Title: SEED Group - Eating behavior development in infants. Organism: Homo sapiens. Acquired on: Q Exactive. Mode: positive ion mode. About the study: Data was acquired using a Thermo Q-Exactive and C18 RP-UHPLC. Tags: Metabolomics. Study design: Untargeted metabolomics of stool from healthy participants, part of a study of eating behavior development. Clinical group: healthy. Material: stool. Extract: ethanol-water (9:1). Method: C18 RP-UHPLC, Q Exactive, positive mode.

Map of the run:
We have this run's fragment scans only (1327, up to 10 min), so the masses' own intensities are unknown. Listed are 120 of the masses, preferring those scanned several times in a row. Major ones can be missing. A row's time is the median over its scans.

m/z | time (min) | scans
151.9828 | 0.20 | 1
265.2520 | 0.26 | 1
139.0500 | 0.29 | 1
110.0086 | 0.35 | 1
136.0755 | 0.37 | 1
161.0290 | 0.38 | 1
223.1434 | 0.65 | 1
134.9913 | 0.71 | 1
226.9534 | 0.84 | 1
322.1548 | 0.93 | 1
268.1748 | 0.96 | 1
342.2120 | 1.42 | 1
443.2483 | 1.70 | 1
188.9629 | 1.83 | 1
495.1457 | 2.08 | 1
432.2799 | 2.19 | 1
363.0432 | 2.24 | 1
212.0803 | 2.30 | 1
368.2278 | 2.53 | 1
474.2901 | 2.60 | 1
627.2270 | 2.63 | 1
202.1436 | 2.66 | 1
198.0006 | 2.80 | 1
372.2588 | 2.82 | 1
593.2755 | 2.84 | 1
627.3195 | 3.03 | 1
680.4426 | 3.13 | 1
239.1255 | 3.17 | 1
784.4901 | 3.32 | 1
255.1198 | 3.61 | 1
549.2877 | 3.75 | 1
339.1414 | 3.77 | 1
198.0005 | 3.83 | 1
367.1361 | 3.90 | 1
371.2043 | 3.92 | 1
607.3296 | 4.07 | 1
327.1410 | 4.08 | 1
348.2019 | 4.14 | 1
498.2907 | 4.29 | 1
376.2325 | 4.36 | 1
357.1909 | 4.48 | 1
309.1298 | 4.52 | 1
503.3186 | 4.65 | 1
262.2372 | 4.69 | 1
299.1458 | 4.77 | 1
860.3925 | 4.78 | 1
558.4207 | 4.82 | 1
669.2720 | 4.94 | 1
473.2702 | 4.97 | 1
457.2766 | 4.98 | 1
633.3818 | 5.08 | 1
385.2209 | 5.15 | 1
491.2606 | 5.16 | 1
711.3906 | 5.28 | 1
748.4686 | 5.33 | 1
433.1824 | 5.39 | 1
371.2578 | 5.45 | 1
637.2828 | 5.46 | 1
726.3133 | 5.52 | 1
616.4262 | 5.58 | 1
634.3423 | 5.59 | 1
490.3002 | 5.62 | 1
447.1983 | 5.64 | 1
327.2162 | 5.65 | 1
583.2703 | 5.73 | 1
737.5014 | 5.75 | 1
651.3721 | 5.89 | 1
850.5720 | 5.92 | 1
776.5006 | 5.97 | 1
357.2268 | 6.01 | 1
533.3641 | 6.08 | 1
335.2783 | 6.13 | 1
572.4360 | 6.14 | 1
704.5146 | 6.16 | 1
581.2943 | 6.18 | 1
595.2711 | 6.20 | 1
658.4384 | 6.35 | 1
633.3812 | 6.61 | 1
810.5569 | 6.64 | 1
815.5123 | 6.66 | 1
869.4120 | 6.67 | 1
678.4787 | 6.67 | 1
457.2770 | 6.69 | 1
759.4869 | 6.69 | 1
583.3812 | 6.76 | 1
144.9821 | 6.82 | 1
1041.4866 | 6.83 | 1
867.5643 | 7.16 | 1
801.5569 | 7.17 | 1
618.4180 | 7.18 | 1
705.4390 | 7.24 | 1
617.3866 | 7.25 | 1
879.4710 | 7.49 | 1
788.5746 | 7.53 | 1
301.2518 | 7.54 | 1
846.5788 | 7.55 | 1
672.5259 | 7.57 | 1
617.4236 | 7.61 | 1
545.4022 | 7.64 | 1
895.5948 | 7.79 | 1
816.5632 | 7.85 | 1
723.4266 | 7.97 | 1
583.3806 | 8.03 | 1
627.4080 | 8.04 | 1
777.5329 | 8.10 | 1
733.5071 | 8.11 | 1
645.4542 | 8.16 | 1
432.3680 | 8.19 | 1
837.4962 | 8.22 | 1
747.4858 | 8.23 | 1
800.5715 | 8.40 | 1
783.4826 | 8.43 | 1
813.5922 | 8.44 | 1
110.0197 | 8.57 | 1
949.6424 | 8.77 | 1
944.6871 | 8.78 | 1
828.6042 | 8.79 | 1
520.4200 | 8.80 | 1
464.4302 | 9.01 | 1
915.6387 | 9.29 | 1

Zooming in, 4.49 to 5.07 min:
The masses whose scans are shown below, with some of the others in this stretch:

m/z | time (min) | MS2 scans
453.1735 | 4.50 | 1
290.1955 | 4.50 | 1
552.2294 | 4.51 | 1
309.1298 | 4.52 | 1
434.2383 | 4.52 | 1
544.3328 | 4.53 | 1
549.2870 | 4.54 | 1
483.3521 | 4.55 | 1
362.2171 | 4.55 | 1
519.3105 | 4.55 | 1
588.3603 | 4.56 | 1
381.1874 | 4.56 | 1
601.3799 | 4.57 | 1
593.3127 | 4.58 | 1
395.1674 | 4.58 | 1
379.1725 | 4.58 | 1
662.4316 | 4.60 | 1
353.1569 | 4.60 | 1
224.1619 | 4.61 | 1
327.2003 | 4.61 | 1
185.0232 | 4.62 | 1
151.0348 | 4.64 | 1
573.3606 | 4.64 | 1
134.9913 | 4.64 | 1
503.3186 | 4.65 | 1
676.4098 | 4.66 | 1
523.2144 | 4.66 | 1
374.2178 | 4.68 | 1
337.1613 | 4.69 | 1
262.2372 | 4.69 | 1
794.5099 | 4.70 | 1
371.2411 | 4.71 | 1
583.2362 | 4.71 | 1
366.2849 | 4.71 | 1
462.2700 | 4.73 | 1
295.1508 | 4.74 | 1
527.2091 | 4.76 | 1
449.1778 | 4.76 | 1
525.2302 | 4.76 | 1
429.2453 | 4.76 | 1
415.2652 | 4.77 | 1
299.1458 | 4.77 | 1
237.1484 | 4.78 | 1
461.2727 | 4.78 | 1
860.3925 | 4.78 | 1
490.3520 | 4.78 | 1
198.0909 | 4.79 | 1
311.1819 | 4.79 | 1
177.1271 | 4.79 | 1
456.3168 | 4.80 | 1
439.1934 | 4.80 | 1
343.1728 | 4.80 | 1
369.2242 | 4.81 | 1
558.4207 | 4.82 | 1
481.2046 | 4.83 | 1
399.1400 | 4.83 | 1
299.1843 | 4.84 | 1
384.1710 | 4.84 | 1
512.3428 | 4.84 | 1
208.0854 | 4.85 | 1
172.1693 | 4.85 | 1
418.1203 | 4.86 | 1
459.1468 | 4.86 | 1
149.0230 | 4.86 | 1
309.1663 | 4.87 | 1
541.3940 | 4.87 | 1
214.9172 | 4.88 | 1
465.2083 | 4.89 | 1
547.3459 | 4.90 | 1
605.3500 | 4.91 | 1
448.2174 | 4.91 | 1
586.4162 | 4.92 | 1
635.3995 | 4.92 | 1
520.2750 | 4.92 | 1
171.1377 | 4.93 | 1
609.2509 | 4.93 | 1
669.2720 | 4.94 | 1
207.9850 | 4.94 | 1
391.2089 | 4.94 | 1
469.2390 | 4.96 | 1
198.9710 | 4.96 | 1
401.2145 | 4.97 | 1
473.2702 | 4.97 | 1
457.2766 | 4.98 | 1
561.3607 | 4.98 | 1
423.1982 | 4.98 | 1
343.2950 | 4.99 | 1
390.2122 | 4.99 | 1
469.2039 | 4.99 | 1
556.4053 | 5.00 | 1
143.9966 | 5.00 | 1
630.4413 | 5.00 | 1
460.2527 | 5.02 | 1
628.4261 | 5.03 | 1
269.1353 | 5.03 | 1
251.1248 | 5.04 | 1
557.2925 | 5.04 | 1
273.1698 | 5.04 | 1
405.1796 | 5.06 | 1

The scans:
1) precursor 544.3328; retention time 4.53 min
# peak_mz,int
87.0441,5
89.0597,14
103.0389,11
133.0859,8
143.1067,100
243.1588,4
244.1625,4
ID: Likely CCCCCC(=O)OCCOCCOCCOCCOCCOCCOCCOCCOCC(=O)O (C24H46O12, [M+NH4]+). Likely class: Carboxylic acids and derivatives.
Candidates for C24H46O12 [M+NH4]+, with the chance of each: CCCCCC(=O)OCCOCCOCCOCCOCCOCCOCCOCCOCC(=O)O, p=74%; none of these, p=26%
Peak assignments: 87.0441 C4H7O2+; 89.0597 C4H9O2+; 103.0389 C4H7O3+ from *CCOCC(=O)O; 143.1067 C8H15O2+ from *CCOC(=O)CCCCC; 243.1588 C13H23O4+

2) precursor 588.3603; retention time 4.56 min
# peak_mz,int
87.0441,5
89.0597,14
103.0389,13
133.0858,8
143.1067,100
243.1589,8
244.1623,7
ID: Tentatively CCCCCC(=O)OCCOCCOCCOCCOCCOCCOCCOCCOCCOCC(=O)O (C26H50O13, [M+NH4]+). Likely class: Carboxylic acids and derivatives.
Candidates for C26H50O13 [M+NH4]+, with the chance of each: CCCCCC(=O)OCCOCCOCCOCCOCCOCCOCCOCCOCCOCC(=O)O, p=60%; none of these, p=40%
Peak assignments: 87.0441 C4H7O2+; 89.0597 C4H9O2+; 103.0389 C4H7O3+; 143.1067 C8H15O2+; 243.1589 C13H23O4+

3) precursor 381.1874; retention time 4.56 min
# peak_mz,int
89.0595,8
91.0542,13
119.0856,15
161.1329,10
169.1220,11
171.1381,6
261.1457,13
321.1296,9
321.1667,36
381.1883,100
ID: Best ion formula, uncertain: C18H30NaO7+.
Peak assignments: 89.0595 C4H9O2+; 91.0542 C7H7+; 119.0856 C9H11+; 161.1329 C12H17+; 169.1220 C10H17O2+; 171.1381 C10H19O2+; 261.1457 C14H22NaO3+; 321.1296 C15H22NaO6+ (loss of C3H8O); 321.1667 C16H26NaO5+ (loss of C2H4O2); 381.1883 C18H30NaO7+ precursor

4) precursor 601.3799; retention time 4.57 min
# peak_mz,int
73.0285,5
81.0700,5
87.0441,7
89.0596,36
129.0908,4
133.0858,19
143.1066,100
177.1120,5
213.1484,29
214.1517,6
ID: Best ion formula, uncertain: C28H57O13+.
Candidates for C28H56O13 [M+H]+, with the chance of each: CCCCCC(=O)OCCOCCOCCOCCOCCOCCOCCOCCOCCOCCOCCO, p=37%; CCC(C)(C)C(=O)OCCOCCOCCOCCOCCOCCOCCOCCOCCOCCOCCO, p=4%; none of these, p=59%
Peak assignments: 73.0285 C3H5O2+; 81.0700 C6H9+; 87.0441 C4H7O2+; 89.0596 C4H9O2+; 129.0908 C7H13O2+; 143.1066 C8H15O2+; 177.1120 C8H17O4+; 213.1484 C12H21O3+

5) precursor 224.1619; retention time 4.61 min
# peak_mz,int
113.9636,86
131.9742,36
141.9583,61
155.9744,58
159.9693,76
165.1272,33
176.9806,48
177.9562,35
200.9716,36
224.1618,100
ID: Ion formula C11H23NNaO2+; adduct and structure open. This ion alone may not settle the call. Some main peaks are unassigned, so the spectrum may be mixed.

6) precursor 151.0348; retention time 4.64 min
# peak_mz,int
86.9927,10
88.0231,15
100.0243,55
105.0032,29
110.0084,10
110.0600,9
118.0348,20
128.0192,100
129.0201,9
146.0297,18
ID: Probably not a sample metabolite as such: magnesium adduct ion, MgC5H7N2O2+. A better scan would help confirm this.

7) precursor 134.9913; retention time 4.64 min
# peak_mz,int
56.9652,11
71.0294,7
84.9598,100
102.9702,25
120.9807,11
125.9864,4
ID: Likely inorganic or metal-containing ion. A better scan would help confirm this.

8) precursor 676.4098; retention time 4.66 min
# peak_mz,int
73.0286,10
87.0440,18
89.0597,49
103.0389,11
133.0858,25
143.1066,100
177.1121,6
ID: Likely CCCCCC(=O)OCCOCCOCCOCCOCCOCCOCCOCCOCCOCCOCCOCC(=O)O (C30H58O15, [M+NH4]+). Likely class: Carboxylic acids and derivatives.
Candidates for C30H58O15 [M+NH4]+, with the chance of each: CCCCCC(=O)OCCOCCOCCOCCOCCOCCOCCOCCOCCOCCOCCOCC(=O)O, p=72%; none of these, p=28%
Peak assignments: 73.0286 C3H5O2+; 87.0440 C4H7O2+; 89.0597 C4H9O2+; 103.0389 C4H7O3+ from *CCOCC(=O)O; 143.1066 C8H15O2+ from *CCOC(=O)CCCCC; 177.1121 C8H17O4+

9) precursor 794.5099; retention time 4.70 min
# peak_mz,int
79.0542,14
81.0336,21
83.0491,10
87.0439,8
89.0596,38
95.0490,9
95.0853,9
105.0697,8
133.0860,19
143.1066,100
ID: Best ion formula, uncertain: C36H76NO17+.
Candidates for C36H72O17 [M+NH4]+, with the chance of each: CCCCCC(=O)OCCOCCOCCOCCOCCOCCOCCOCCOCCOCCOCCOCCOCCOCCOCCO (in silico), p=13%; none of these, p=87%
Peak assignments: 79.0542 C6H7+; 81.0336 C5H5O+; 83.0491 C5H7O+; 87.0439 C4H7O2+; 89.0596 C4H9O2+; 95.0490 C6H7O+; 95.0853 C7H11+; 105.0697 C8H9+; 143.1066 C8H15O2+

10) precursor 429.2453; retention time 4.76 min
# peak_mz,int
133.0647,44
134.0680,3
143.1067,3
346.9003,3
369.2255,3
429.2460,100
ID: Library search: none. No formula scored well. Small ions: 143.1067 C8H15O2+.

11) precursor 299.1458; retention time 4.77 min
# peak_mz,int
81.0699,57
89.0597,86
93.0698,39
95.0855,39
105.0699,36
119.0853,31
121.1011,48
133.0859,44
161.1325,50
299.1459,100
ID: Best ion formula, uncertain: C13H24NaO6+. This ion alone may not settle the call.
Peak assignments: 81.0699 C6H9+; 89.0597 C4H9O2+; 93.0698 C7H9+; 95.0855 C7H11+; 105.0699 C8H9+; 119.0853 C9H11+; 121.1011 C9H13+; 161.1325 C12H17+; 299.1459 C13H24NaO6+ precursor

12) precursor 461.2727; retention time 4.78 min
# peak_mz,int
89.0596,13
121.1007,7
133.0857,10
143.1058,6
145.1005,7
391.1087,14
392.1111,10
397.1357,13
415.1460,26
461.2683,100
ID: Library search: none. No formula scored well. Small ions: 145.1005 C11H13+, 121.1007 C9H13+, 89.0596 C4H9O2+.

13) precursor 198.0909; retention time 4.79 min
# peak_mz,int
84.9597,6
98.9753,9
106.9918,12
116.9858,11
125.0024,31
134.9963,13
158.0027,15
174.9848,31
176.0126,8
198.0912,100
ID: Probably not a sample metabolite as such: calcium adduct ion, CaC7H16N3O+.

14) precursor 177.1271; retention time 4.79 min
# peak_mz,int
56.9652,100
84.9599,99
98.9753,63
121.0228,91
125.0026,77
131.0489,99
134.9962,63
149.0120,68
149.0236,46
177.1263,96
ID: Ion formula C12H17O+; adduct and structure open. Some main peaks are unassigned, so the spectrum may be mixed.

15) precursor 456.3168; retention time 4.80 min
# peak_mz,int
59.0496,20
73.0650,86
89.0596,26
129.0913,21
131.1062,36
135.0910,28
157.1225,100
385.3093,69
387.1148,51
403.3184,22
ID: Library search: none. No formula scored well. Small ions: 157.1225 C9H17O2+, 135.0910 C8H11N2+, 129.0913 C7H13O2+, 89.0596 C4H9O2+, 73.0650 C4H9O+, 59.0496 C3H7O+.

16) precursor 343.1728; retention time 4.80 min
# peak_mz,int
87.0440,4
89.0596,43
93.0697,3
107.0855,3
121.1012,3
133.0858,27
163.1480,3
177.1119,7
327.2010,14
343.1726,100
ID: Best ion formula, uncertain: C15H28NaO7+. This ion alone may not settle the call.
Peak assignments: 87.0440 C4H7O2+; 89.0596 C4H9O2+; 93.0697 C7H9+; 107.0855 C8H11+; 121.1012 C9H13+; 163.1480 C12H19+; 177.1119 C8H17O4+; 343.1726 C15H28NaO7+ precursor

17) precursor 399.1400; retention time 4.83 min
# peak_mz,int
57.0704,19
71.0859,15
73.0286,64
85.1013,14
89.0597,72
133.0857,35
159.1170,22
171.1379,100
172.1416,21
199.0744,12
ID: Best ion formula, uncertain: C20H24NaO7+. A better scan would help confirm this.
Candidates for C20H24O7 [M+Na]+, with the chance of each: Tripdiolide, CC(C)C12OC1C1OC13C1(C)CC(O)C4=C(COC4=O)C1CC1OC13C2O, p=12%; Triptolidenol, CC(C)(O)C12OC1C1OC13C1(C)CCC4=C(COC4=O)C1CC1OC13C2O, p=5%; none of these, p=83%
Peak assignments: 57.0704 C4H9+; 71.0859 C5H11+; 73.0286 C3H5O2+; 85.1013 C6H13+; 89.0597 C4H9O2+; 159.1170 C12H15+; 171.1379 C10H19O2+; 199.0744 C13H11O2+

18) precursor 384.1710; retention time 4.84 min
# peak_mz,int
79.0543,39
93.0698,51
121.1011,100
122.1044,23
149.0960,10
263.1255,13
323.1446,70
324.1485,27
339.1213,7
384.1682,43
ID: Best ion formula, uncertain: C17H28NaO8+. What was isolated is the M+1 isotope of that ion.

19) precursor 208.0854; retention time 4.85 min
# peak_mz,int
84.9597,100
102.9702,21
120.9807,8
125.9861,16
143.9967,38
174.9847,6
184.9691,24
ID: Probably not a sample metabolite as such: calcium adduct ion, CaC6H18NO4+.

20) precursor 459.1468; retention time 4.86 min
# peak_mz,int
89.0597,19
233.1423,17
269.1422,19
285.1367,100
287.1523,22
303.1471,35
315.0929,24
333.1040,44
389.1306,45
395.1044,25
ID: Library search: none. No formula scored well. Small ions: 89.0597 C4H9O2+.

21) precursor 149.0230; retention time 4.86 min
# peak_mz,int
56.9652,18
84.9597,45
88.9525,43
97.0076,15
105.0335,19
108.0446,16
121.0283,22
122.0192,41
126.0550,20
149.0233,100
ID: Ion formula C8H5O3+; adduct and structure open. A better scan would help confirm this. Some main peaks are unassigned, so the spectrum may be mixed.

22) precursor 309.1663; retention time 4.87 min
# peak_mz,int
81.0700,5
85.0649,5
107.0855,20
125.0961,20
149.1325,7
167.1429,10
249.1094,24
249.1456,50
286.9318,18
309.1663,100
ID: Best ion formula, uncertain: C15H26NaO5+. A better scan would help confirm this.
Peak assignments: 81.0700 C6H9+; 85.0649 C5H9O+; 107.0855 C8H11+; 125.0961 C8H13O+; 149.1325 C11H17+; 167.1429 C11H19O+; 249.1094 C12H18NaO4+ (loss of C3H8O); 249.1456 C13H22NaO3+ (loss of C2H4O2); 309.1663 C15H26NaO5+ precursor

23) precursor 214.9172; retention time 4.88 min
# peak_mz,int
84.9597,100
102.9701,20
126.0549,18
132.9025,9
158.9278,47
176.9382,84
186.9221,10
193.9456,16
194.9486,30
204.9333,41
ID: Likely inorganic or metal-containing ion.

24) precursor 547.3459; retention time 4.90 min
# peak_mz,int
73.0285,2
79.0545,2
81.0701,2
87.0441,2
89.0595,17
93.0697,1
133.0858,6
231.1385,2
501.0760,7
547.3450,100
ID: Ion C26H52NaO10+, likely [M+Na]+ of C26H52O10; structure open. This ion alone may not settle the call.
Peak assignments: 73.0285 C3H5O2+; 79.0545 C6H7+; 81.0701 C6H9+; 87.0441 C4H7O2+; 89.0595 C4H9O2+; 93.0697 C7H9+; 231.1385 C15H19O2+; 547.3450 C26H52NaO10+ precursor

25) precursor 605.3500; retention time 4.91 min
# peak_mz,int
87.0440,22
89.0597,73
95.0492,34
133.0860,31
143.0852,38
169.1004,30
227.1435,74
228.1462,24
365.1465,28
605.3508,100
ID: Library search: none. No formula scored well. Small ions: 169.1004 C13H13+, 143.0852 C11H11+, 95.0492 C6H7O+, 89.0597 C4H9O2+, 87.0440 C4H7O2+.

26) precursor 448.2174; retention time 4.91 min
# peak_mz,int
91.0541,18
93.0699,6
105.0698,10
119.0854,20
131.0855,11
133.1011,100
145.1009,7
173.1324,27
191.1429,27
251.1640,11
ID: Ion C20H34NO10+, likely [M+NH4]+ of C20H30O10; structure open.
Candidates for C20H30O10 [M+NH4]+, with the chance of each: CC(=O)OC(C)CC(CC(CC1CC(OC(C)=O)CC(=O)O1)OC(C)=O)OC(C)=O, p=29%; CC(=O)OCC1C(COC(C)=O)C(COC(C)=O)C(COC(C)=O)C1COC(C)=O, p=3%; none of these, p=68%
Peak assignments: 91.0541 C7H7+; 93.0699 C7H9+; 105.0698 C8H9+; 119.0854 C9H11+; 131.0855 C10H11+; 145.1009 C11H13+; 173.1324 C13H17+; 191.1429 C13H19O+; 251.1640 C15H23O3+

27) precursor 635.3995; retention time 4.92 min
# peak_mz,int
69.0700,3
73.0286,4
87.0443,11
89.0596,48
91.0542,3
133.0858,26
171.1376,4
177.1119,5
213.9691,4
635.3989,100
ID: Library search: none. Tentative formulas, best first: C32H59O12+ 0.68. Top candidate: [M+H]+ of C32H58O12. Under C32H59O12+: assigned product ions: 177.1119 C8H17O4+, 171.1376 C10H19O2+, 91.0542 C7H7+, 89.0596 C4H9O2+, 87.0443 C4H7O2+, 73.0286 C3H5O2+, 69.0700 C5H9+.

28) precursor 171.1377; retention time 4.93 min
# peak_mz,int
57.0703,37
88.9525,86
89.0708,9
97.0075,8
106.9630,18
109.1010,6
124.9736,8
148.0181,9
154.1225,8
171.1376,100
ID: Ion formula C10H19O2+; adduct and structure open.

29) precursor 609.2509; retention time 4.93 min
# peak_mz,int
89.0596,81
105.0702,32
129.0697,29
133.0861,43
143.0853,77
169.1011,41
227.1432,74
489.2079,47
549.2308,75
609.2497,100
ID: Ion C28H42NaO13+, likely [M+Na]+ of C28H42O13; structure open.
Peak assignments: 89.0596 C4H9O2+; 105.0702 C8H9+; 129.0697 C10H9+; 143.0853 C11H11+; 169.1011 C13H13+; 227.1432 C16H19O+; 489.2079 C24H34NaO9+; 549.2308 C26H38NaO11+ (loss of C2H4O2); 609.2497 C28H42NaO13+ precursor

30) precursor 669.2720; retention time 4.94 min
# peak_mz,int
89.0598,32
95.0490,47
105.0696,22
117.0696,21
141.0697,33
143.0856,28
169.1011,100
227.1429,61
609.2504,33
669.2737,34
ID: Best ion formula, uncertain: C30H46NaO15+. This ion alone may not settle the call.
Peak assignments: 89.0598 C4H9O2+; 95.0490 C6H7O+; 105.0696 C8H9+; 117.0696 C9H9+; 141.0697 C11H9+; 143.0856 C11H11+; 169.1011 C13H13+; 227.1429 C16H19O+; 609.2504 C28H42NaO13+ (loss of C2H4O2); 669.2737 C30H46NaO15+ precursor

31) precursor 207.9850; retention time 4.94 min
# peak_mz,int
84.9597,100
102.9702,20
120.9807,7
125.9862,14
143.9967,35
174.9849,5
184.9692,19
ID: Likely inorganic or metal-containing ion.

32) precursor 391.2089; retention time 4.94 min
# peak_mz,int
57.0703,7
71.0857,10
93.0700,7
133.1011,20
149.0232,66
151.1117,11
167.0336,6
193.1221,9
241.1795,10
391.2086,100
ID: Ion C20H32NaO6+, likely [M+Na]+ of C20H32O6; structure open.
Peak assignments: 57.0703 C4H9+; 71.0857 C5H11+; 93.0700 C7H9+; 149.0232 C8H5O3+; 151.1117 C10H15O+; 167.0336 C8H7O4+; 193.1221 C12H17O2+; 241.1795 C14H25O3+; 391.2086 C20H32NaO6+ precursor

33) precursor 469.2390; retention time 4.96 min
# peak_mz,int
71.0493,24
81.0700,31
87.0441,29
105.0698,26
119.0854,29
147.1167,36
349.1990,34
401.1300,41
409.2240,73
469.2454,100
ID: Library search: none. No formula scored well. Small ions: 147.1167 C11H15+, 119.0854 C9H11+, 105.0698 C8H9+, 87.0441 C4H7O2+, 81.0700 C6H9+, 71.0493 C4H7O+.

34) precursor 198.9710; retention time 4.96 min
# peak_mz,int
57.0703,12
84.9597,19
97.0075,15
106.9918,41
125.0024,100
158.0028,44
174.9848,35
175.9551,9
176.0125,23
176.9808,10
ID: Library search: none. No formula scored well.

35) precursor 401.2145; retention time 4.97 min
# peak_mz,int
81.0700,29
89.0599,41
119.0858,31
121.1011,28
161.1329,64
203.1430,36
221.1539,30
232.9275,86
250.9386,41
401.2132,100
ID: Ion C18H34NaO8+, likely [M+Na]+ of C18H34O8; structure open. A better scan would help confirm this.
Candidates for C18H34O8 [M+Na]+, with the chance of each: CCCCCCCC(=O)OCCOCCOCCOCCOCC(=O)O, p=25%; CCCCC(CC)C(=O)OCCOCCOCCOCCOCC(=O)O, p=4%; none of these, p=71%
Peak assignments: 81.0700 C6H9+; 89.0599 C4H9O2+; 119.0858 C9H11+; 121.1011 C9H13+; 161.1329 C12H17+; 203.1430 C14H19O+; 401.2132 C18H34NaO8+ precursor

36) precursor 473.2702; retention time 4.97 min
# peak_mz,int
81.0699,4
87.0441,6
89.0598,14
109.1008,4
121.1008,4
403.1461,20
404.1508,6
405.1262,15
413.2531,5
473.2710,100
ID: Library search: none. No formula scored well. Small ions: 121.1008 C9H13+, 109.1008 C8H13+, 89.0598 C4H9O2+, 87.0441 C4H7O2+, 81.0699 C6H9+.

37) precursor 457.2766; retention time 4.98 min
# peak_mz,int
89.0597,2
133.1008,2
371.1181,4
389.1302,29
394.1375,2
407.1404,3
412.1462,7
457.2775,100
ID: Best ion formula, uncertain: C22H42NaO8+. This ion alone may not settle the call.

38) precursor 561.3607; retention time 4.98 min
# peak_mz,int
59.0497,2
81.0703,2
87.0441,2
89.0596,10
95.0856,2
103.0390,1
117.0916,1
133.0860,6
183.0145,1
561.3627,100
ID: Ion C27H54NaO10+, likely [M+Na]+ of C27H54O10; structure open. Likely class: Organooxygen compounds. This ion alone may not settle the call.
Peak assignments: 59.0497 C3H7O+; 81.0703 C6H9+; 87.0441 C4H7O2+; 89.0596 C4H9O2+; 95.0856 C7H11+; 103.0390 C4H7O3+; 117.0916 C6H13O2+; 183.0145 C4H7O8+; 561.3627 C27H54NaO10+ precursor

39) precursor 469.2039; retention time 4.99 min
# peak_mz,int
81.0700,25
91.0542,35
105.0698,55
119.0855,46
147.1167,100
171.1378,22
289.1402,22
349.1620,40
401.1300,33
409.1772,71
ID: Ion C21H34NaO10+, likely [M+Na]+ of C21H34O10; structure open. Likely class: Carboxylic acids and derivatives.
Peak assignments: 81.0700 C6H9+; 91.0542 C7H7+; 105.0698 C8H9+; 119.0855 C9H11+; 147.1167 C11H15+; 171.1378 C10H19O2+; 289.1402 C15H22NaO4+; 349.1620 C17H26NaO6+

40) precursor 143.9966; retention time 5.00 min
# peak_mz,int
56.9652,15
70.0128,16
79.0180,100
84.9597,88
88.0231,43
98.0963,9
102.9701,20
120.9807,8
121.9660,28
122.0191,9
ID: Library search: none. No formula scored well. Small ions: 79.0180 C5H3O+.

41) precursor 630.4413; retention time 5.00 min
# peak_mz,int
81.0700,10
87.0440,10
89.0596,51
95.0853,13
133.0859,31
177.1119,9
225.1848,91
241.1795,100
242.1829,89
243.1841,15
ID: Best ion formula, uncertain: C30H64NO12+. A better scan would help confirm this.
Peak assignments: 81.0700 C6H9+; 87.0440 C4H7O2+; 89.0596 C4H9O2+; 95.0853 C7H11+; 177.1119 C8H17O4+; 225.1848 C14H25O2+; 241.1795 C14H25O3+

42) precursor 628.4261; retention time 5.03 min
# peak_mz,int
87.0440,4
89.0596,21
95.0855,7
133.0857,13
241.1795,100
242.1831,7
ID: Ion C30H62NO12+, likely [M+NH4]+ of C30H58O12; structure open.
Peak assignments: 87.0440 C4H7O2+; 89.0596 C4H9O2+; 95.0855 C7H11+; 241.1795 C14H25O3+

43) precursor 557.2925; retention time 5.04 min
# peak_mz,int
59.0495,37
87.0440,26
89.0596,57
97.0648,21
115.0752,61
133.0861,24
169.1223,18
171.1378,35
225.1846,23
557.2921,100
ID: Best ion formula, uncertain: C26H46NaO11+. This ion alone may not settle the call.
Peak assignments: 59.0495 C3H7O+; 87.0440 C4H7O2+; 89.0596 C4H9O2+; 97.0648 C6H9O+; 115.0752 C6H11O2+; 169.1223 C10H17O2+; 171.1378 C10H19O2+; 225.1846 C14H25O2+; 557.2921 C26H46NaO11+ precursor

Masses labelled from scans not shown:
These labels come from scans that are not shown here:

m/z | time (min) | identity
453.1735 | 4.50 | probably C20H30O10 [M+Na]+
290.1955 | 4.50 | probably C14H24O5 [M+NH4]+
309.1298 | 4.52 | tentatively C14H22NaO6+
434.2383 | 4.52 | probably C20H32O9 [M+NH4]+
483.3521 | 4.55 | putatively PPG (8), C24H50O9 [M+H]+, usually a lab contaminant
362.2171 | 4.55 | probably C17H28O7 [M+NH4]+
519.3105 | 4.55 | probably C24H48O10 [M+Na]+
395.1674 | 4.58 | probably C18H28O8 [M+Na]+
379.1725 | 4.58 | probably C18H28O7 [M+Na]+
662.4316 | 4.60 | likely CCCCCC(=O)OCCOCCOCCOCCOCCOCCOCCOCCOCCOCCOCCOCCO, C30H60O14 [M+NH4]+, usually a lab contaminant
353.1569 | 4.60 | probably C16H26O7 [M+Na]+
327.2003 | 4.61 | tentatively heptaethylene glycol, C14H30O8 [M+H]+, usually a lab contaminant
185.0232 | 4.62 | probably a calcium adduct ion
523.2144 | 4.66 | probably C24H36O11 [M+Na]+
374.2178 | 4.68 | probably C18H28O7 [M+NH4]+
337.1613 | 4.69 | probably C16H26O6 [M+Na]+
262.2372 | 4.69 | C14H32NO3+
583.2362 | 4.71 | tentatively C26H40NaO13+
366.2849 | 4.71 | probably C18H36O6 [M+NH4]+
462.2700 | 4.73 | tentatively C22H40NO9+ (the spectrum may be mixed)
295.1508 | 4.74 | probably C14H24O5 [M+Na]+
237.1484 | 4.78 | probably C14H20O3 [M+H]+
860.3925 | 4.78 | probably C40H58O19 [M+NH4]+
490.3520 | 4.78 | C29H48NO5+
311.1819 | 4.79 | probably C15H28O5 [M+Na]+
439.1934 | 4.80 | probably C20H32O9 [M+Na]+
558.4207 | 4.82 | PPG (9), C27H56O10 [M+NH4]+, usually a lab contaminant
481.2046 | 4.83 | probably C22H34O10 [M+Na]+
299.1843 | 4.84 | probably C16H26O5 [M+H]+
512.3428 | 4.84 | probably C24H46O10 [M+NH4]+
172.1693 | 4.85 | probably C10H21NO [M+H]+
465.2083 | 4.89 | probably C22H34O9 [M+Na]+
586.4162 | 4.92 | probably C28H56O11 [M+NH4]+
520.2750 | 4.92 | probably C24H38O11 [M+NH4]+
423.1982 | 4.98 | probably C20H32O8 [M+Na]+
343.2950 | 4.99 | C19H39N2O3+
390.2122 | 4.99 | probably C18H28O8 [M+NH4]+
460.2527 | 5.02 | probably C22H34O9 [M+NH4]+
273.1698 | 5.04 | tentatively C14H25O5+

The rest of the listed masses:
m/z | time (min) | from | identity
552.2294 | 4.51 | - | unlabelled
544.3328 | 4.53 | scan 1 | likely CCCCCC(=O)OCCOCCOCCOCCOCCOCCOCCOCCOCC(=O)O, C24H46O12 [M+NH4]+, usually a lab contaminant
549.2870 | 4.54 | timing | probably [M+Na]+ of the molecule that gives 544.3328 (likely CCCCCC(=O)OCCOCCOCCOCCOCCOCCOCCOCCOCC(=O)O), usually a lab contaminant
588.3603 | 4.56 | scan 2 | tentatively CCCCCC(=O)OCCOCCOCCOCCOCCOCCOCCOCCOCCOCC(=O)O, C26H50O13 [M+NH4]+, usually a lab contaminant
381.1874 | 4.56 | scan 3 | tentatively C18H30NaO7+
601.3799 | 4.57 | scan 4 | tentatively C28H57O13+
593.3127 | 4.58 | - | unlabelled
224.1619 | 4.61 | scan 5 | probably C11H23NNaO2+ (the spectrum may be mixed)
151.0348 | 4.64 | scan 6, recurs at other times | probably a magnesium adduct ion (perhaps background, or a peak's tail)
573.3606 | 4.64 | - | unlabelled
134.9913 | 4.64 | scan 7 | probably an inorganic or metal-containing ion
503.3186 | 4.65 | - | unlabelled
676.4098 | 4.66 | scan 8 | likely CCCCCC(=O)OCCOCCOCCOCCOCCOCCOCCOCCOCCOCCOCCOCC(=O)O, C30H58O15 [M+NH4]+, usually a lab contaminant
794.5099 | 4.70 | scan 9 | tentatively C36H76NO17+
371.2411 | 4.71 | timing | probably [M+Na]+ of the molecule that gives 366.2849 (C18H36O6)
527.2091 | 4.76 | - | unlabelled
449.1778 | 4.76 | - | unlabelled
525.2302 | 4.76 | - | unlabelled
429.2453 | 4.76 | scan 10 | unlabelled
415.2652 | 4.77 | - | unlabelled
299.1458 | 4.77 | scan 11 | tentatively C13H24NaO6+
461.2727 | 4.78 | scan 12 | unlabelled
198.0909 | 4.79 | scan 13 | probably a calcium adduct ion
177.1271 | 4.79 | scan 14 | probably C12H17O+ (the spectrum may be mixed)
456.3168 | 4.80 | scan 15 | unlabelled
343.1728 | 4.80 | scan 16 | tentatively C15H28NaO7+
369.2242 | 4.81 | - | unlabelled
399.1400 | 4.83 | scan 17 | tentatively C20H24NaO7+
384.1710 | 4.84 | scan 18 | perhaps an isotope peak of C17H28NaO8+
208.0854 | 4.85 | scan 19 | probably a calcium adduct ion
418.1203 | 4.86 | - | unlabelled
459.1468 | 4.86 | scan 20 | unlabelled
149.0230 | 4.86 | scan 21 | probably C8H5O3+ (the spectrum may be mixed)
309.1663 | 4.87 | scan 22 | tentatively C15H26NaO5+
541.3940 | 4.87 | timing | probably [M+H]+ of the molecule that gives 558.4207 (PPG (9)), usually a lab contaminant
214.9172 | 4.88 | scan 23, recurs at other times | probably an inorganic or metal-containing ion (perhaps background, or a peak's tail)
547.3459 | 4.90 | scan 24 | probably C26H52O10 [M+Na]+
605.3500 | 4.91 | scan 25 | unlabelled
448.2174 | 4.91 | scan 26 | probably C20H30O10 [M+NH4]+
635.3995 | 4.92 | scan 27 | unlabelled
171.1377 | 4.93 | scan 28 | probably C10H19O2+
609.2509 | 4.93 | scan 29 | probably C28H42O13 [M+Na]+
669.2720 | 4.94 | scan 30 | tentatively C30H46NaO15+
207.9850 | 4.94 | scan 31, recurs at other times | probably an inorganic or metal-containing ion (perhaps background, or a peak's tail)
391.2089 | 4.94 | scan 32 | probably C20H32O6 [M+Na]+
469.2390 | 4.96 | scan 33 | unlabelled
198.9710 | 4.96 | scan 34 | unlabelled
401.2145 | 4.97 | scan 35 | probably C18H34O8 [M+Na]+
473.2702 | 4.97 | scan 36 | unlabelled
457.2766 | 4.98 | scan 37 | tentatively C22H42NaO8+
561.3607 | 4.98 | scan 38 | probably C27H54O10 [M+Na]+
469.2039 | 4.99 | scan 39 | probably C21H34O10 [M+Na]+
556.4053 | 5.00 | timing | probably [M+NH4]+ of the molecule that gives 561.3607 (C27H54O10)
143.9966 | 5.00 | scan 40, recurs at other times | unlabelled (perhaps background, or a peak's tail)
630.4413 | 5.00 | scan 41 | tentatively C30H64NO12+
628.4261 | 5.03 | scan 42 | probably C30H58O12 [M+NH4]+
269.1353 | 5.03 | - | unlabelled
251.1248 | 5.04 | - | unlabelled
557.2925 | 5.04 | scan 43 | tentatively C26H46NaO11+
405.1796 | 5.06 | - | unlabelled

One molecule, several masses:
- At 4.53 min, 2 masses probably come from one molecule, likely CCCCCC(=O)OCCOCCOCCOCCOCCOCCOCCOCCOCC(=O)O (C24H46O12), usually a lab contaminant: 544.3328 [M+NH4]+ and 549.2870 [M+Na]+.
- At 4.71 min, 2 masses probably come from one molecule, C18H36O6: 366.2849 [M+NH4]+ and 371.2411 [M+Na]+.
- At 4.82 min, 2 masses probably come from one molecule, PPG (9) (C27H56O10), usually a lab contaminant: 558.4207 [M+NH4]+ and 541.3940 [M+H]+.
- At 4.98 min, 2 masses probably come from one molecule, C27H54O10: 561.3607 [M+Na]+ and 556.4053 [M+NH4]+.